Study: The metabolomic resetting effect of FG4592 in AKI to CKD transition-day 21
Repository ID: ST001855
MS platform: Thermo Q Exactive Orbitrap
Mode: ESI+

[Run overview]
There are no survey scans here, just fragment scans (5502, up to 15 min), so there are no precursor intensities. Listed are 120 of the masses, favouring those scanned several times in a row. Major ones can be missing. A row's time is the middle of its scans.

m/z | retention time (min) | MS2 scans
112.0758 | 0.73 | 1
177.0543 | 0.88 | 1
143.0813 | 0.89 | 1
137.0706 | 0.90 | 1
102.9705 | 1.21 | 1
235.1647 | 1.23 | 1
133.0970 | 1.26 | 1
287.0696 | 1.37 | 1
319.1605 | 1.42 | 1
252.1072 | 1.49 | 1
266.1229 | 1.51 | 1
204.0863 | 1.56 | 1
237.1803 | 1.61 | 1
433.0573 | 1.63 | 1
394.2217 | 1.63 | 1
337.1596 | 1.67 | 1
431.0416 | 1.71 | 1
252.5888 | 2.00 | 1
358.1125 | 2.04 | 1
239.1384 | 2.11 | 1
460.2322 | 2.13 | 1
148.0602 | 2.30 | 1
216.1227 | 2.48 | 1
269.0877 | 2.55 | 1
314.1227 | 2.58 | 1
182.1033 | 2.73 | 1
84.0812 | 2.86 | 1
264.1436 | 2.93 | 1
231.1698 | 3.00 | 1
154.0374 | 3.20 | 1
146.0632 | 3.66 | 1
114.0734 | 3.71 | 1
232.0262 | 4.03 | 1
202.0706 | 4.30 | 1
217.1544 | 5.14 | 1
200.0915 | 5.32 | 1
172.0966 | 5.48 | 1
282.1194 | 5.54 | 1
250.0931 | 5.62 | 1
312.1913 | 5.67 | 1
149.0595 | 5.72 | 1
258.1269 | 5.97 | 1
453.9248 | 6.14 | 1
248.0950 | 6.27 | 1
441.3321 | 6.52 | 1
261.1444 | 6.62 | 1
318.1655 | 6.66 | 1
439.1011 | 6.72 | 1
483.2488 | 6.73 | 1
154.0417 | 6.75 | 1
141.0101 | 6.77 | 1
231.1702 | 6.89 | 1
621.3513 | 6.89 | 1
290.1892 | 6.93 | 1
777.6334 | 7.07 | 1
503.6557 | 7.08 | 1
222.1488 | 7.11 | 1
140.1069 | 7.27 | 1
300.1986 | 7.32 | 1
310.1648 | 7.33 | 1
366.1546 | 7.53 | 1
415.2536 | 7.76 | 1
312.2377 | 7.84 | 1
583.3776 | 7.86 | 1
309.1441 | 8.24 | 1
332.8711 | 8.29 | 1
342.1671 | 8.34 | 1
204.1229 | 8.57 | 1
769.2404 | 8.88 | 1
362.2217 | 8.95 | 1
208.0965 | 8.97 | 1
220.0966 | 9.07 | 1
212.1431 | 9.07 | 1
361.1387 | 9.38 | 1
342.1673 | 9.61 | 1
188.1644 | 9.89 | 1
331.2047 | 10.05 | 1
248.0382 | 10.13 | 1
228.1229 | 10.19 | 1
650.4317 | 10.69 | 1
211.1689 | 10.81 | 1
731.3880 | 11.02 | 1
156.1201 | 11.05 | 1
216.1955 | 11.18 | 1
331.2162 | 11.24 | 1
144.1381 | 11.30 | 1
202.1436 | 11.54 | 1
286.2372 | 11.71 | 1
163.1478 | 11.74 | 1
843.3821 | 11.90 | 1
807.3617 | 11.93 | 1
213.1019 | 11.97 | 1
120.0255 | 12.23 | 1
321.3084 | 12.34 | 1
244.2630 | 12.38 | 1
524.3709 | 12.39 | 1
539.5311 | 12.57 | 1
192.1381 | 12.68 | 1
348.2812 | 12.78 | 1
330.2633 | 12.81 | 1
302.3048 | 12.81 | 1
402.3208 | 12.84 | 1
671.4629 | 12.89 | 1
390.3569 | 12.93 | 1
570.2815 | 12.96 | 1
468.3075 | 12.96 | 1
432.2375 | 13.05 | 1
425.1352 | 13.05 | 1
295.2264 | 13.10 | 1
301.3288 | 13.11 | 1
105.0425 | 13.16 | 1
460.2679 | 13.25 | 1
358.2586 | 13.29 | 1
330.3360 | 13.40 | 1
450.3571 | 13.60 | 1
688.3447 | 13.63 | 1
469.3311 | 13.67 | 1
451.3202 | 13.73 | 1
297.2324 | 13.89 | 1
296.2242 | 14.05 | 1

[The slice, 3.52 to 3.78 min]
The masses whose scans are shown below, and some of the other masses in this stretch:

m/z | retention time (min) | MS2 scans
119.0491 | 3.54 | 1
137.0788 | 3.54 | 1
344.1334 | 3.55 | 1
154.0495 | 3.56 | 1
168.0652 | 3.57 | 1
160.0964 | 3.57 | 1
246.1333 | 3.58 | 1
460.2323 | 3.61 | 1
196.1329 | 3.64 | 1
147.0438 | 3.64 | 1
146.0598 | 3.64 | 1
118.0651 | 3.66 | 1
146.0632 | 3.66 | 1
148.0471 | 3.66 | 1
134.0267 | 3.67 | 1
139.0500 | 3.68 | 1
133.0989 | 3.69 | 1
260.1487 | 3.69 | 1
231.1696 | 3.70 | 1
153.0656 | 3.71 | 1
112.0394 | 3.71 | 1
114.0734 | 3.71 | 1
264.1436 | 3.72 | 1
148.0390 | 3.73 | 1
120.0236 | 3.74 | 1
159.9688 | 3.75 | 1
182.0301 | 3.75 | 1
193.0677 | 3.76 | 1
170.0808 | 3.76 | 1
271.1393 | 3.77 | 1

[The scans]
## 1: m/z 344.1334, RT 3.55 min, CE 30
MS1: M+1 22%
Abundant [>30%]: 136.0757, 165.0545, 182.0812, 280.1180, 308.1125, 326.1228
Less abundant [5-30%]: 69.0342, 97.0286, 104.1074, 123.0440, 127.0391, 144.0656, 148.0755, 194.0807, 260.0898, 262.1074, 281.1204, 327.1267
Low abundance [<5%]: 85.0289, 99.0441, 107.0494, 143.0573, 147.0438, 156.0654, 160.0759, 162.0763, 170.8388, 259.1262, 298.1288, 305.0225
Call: [M+H]+ of C15H21NO8; probably N-Fructosyl tyrosine, O=C(O)C(Cc1ccc(O)cc1)NCC1(O)OC(CO)C(O)C1O or a near isomer. Estimated probability 0.86. Likely class: Carboxylic acids and derivatives.
Assigned peaks:
m/z 69.0342 C4H5O+
m/z 85.0289 C4H5O2+
m/z 97.0286 C5H5O2+
m/z 104.1074 C5H14NO+
m/z 107.0494 C7H7O+
m/z 123.0440 C7H7O2+
m/z 127.0391 C6H7O3+
m/z 136.0757 C8H10NO+
m/z 144.0656 C6H10NO3+
m/z 147.0438 C9H7O2+
m/z 148.0755 C9H10NO+
m/z 165.0545 C9H9O3+
m/z 182.0812 C9H12NO3+
m/z 194.0807 C10H12NO3+
m/z 262.1074 C14H16NO4+
m/z 280.1180 C14H18NO5+ (loss of CH2O2 + H2O)
m/z 308.1125 C15H18NO6+ (loss of 2 H2O)
m/z 326.1228 C15H20NO7+ (loss of H2O)
Ranked candidates for C15H21NO8 [M+H]+:
N-Fructosyl tyrosine, O=C(O)C(Cc1ccc(O)cc1)NCC1(O)OC(CO)C(O)C1O (13%)
N-(1-deoxy-fructopyranos-1-yl)-tyrosine betaine, O=C(O)C(Cc1ccc(O)cc1)NCC1(O)OCC(O)C(O)C1O (13%)
O=C(O)C(Cc1ccc(O)cc1)NCC(=O)C(O)C(O)C(O)CO (3%)
something else (71%)

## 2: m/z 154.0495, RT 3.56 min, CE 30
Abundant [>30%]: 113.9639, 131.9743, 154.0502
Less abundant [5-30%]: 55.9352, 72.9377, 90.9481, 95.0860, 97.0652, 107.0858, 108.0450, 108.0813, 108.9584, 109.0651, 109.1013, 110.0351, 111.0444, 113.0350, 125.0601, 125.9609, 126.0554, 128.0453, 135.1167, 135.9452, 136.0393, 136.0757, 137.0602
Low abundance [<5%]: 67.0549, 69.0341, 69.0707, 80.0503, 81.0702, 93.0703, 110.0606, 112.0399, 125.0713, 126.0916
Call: C7H8NO3+; most likely C7H7NO3 as [M+H]+. No structure assigned. The spectrum may be mixed.

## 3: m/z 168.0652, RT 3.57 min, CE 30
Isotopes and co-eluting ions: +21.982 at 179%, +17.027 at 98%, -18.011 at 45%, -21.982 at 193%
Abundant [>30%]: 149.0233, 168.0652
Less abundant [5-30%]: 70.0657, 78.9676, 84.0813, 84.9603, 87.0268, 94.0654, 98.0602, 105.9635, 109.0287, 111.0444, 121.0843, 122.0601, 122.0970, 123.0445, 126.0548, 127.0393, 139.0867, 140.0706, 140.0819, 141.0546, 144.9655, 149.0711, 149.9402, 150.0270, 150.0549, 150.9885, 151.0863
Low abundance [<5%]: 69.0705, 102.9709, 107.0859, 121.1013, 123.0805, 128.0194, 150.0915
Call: C8H10NO3+; most likely C8H9NO3 as [M+H]+. No structure assigned.

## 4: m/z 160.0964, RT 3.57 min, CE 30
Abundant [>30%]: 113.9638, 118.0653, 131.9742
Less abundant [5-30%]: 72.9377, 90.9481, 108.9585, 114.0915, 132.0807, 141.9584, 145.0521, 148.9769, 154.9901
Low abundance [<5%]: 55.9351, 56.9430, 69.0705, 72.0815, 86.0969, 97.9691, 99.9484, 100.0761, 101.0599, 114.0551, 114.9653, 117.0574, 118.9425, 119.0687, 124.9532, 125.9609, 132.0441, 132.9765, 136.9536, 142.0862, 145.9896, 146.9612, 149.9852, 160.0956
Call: Best ion formula, uncertain: C7H14NO3+. Some main peaks are unassigned, so the spectrum may be mixed. The spectrum may be mixed.

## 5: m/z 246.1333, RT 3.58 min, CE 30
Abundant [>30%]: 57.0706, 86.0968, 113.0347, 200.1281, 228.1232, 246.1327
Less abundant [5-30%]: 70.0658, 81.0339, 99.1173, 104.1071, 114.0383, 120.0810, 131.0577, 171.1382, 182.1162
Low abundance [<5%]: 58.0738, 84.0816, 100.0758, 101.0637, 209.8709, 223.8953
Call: C11H20NO5+; most likely C11H19NO5 as [M+H]+. No structure assigned. Estimated probability 0.85. Likely class: Carboxylic acids and derivatives.
Assigned peaks:
m/z 57.0706 C4H9+
m/z 70.0658 C4H8N+
m/z 81.0339 C5H5O+
m/z 84.0816 C5H10N+
m/z 86.0968 C5H12N+
m/z 99.1173 C7H15+
m/z 100.0758 C5H10NO+
m/z 104.1071 C5H14NO+
m/z 120.0810 C8H10N+
m/z 171.1382 C10H19O2+ (loss of CHNO3)
m/z 200.1281 C10H18NO3+ (loss of CH2O2)
m/z 228.1232 C11H18NO4+ (loss of H2O)
m/z 246.1327 precursor
Ranked candidates for C11H19NO5 [M+H]+:
CC(C)CC(C(=O)O)N1CC(O)CC1C(=O)O (24%)
CCC(C)C(C(=O)O)N1CC(O)CC1C(=O)O (in silico) (5%)
something else (71%)

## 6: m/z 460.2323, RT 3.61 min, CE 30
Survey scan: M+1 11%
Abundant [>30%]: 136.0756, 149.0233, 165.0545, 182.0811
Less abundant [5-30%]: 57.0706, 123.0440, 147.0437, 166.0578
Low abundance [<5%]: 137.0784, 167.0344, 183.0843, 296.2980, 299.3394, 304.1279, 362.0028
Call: Formula candidates: C25H34NO7+, score 0.80. Assuming C25H34NO7+: assigned product ions: 182.0811 C9H12NO3+, 165.0545 C9H9O3+, 149.0233 C8H5O3+, 147.0437 C9H7O2+, 123.0440 C7H7O2+, 57.0706 C4H9+. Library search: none.

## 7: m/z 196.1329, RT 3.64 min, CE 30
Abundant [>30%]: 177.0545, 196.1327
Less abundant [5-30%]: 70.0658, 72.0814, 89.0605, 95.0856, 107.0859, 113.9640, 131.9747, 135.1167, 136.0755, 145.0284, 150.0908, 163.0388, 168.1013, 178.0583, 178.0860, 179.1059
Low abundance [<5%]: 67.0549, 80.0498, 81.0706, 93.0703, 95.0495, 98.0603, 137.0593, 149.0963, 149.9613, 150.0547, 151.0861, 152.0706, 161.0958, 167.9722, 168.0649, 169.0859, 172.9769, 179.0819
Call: The ion is C11H18NO2+. The spectrum may be mixed.

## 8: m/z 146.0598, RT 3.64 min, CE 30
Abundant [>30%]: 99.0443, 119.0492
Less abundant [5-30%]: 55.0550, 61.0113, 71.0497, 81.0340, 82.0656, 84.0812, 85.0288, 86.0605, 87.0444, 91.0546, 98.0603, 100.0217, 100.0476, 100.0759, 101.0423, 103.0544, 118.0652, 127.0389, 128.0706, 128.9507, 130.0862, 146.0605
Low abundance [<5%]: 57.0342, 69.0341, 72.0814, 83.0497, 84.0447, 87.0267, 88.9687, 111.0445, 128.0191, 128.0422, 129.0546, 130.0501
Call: Neutral losses: HCN to 119.0492. By mass alone: 118.0652 C8H8N+, 103.0544 C8H7+, 98.0603 C5H8NO+, 91.0546 C7H7+, 84.0812 C5H10N+, 82.0656 C5H8N+, 81.0340 C5H5O+, 71.0497 C4H7O+, 55.0550 C4H7+. Formula: undetermined. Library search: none. The spectrum may be mixed.

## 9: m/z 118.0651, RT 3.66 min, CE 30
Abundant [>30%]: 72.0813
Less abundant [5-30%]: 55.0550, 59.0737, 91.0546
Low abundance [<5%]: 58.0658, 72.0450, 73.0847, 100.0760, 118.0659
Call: The ion is C8H8N+. The spectrum may be mixed.

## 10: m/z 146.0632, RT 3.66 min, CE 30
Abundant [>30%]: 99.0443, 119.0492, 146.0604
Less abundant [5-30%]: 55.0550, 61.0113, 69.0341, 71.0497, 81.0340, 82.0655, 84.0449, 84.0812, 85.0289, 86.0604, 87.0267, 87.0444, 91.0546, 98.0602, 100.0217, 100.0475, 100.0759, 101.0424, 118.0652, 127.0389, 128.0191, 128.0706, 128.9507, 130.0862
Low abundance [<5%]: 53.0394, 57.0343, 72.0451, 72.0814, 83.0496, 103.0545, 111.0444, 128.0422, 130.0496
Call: Best ion formula, uncertain: C6H12NOS+. This spectrum alone may not be enough to confirm it. Some main peaks are unassigned, so the spectrum may be mixed. The spectrum may be mixed.

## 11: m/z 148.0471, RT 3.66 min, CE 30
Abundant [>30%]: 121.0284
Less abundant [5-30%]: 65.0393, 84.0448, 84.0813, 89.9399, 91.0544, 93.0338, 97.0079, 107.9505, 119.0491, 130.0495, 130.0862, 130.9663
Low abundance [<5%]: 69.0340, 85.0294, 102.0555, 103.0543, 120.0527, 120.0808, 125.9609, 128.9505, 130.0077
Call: The ion is C9H7O2+. The selected precursor is its M+1 isotope peak. Estimated probability 0.97. The spectrum may be mixed.

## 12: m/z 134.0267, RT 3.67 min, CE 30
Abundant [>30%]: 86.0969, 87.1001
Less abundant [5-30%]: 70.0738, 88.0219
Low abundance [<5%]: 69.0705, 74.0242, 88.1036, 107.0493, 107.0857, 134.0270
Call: The ion is C4H8NO2S+. Some main peaks are unassigned, so the spectrum may be mixed. The spectrum may be mixed.

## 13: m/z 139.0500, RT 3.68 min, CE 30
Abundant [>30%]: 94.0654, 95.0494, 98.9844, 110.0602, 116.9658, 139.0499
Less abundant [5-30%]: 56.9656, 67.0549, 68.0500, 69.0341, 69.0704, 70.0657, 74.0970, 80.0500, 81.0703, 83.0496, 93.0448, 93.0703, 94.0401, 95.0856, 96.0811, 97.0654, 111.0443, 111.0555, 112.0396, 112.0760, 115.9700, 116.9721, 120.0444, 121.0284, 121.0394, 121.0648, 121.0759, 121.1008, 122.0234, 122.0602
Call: C6H7N2O2+; most likely C6H6N2O2 as [M+H]+. No structure assigned. The spectrum may be mixed.

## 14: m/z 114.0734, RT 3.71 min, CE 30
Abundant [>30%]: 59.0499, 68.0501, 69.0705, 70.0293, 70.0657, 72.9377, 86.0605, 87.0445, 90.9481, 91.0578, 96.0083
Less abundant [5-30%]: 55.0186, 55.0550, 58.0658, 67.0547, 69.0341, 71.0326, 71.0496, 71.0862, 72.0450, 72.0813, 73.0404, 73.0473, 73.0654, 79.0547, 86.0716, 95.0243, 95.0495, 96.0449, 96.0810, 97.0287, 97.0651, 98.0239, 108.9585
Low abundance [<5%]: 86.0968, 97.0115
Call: Formula: undetermined. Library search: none. The spectrum may be mixed.

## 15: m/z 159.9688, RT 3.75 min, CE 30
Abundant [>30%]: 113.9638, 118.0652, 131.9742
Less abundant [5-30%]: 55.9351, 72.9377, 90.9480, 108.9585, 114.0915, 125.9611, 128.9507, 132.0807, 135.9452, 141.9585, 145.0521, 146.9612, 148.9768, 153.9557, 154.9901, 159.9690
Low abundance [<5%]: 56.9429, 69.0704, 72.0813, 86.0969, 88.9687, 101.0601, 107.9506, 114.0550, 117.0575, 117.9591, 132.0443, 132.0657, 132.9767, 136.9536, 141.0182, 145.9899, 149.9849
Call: Likely inorganic or metal-containing ion. Estimated probability 0.80. The spectrum may be mixed.

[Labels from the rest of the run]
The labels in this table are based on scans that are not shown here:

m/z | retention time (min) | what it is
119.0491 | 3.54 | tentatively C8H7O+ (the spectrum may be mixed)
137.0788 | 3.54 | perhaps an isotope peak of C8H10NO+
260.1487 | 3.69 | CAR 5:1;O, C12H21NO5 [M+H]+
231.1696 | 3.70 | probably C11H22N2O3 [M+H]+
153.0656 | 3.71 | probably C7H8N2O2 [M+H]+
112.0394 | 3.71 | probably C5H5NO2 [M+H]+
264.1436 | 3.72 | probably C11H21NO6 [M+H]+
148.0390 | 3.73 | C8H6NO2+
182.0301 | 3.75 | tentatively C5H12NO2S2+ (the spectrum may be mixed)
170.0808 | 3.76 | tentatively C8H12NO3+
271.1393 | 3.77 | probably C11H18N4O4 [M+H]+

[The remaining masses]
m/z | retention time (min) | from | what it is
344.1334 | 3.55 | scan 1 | likely N-Fructosyl tyrosine or an isomer, C15H21NO8 [M+H]+
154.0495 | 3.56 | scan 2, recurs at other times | probably C7H7NO3 [M+H]+ (the spectrum may be mixed) (perhaps background, or a peak's tail)
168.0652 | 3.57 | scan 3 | probably C8H9NO3 [M+H]+
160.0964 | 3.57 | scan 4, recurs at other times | tentatively C7H14NO3+ (the spectrum may be mixed) (perhaps background, or a peak's tail)
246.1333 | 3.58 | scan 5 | probably C11H19NO5 [M+H]+
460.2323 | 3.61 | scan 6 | unassigned
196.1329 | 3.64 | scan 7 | probably C11H18NO2+ (the spectrum may be mixed)
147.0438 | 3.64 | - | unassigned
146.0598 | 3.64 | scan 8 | unassigned
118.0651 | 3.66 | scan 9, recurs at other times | probably C8H8N+ (the spectrum may be mixed) (perhaps background, or a peak's tail)
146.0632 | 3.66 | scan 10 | tentatively C6H12NOS+ (the spectrum may be mixed)
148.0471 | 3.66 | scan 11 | perhaps an isotope peak of C9H7O2+
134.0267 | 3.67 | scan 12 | probably C4H8NO2S+ (the spectrum may be mixed)
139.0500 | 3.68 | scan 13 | probably C6H6N2O2 [M+H]+ (the spectrum may be mixed)
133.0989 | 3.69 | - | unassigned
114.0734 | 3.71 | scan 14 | unassigned
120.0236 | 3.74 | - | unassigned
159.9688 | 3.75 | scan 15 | probably an inorganic or metal-containing ion
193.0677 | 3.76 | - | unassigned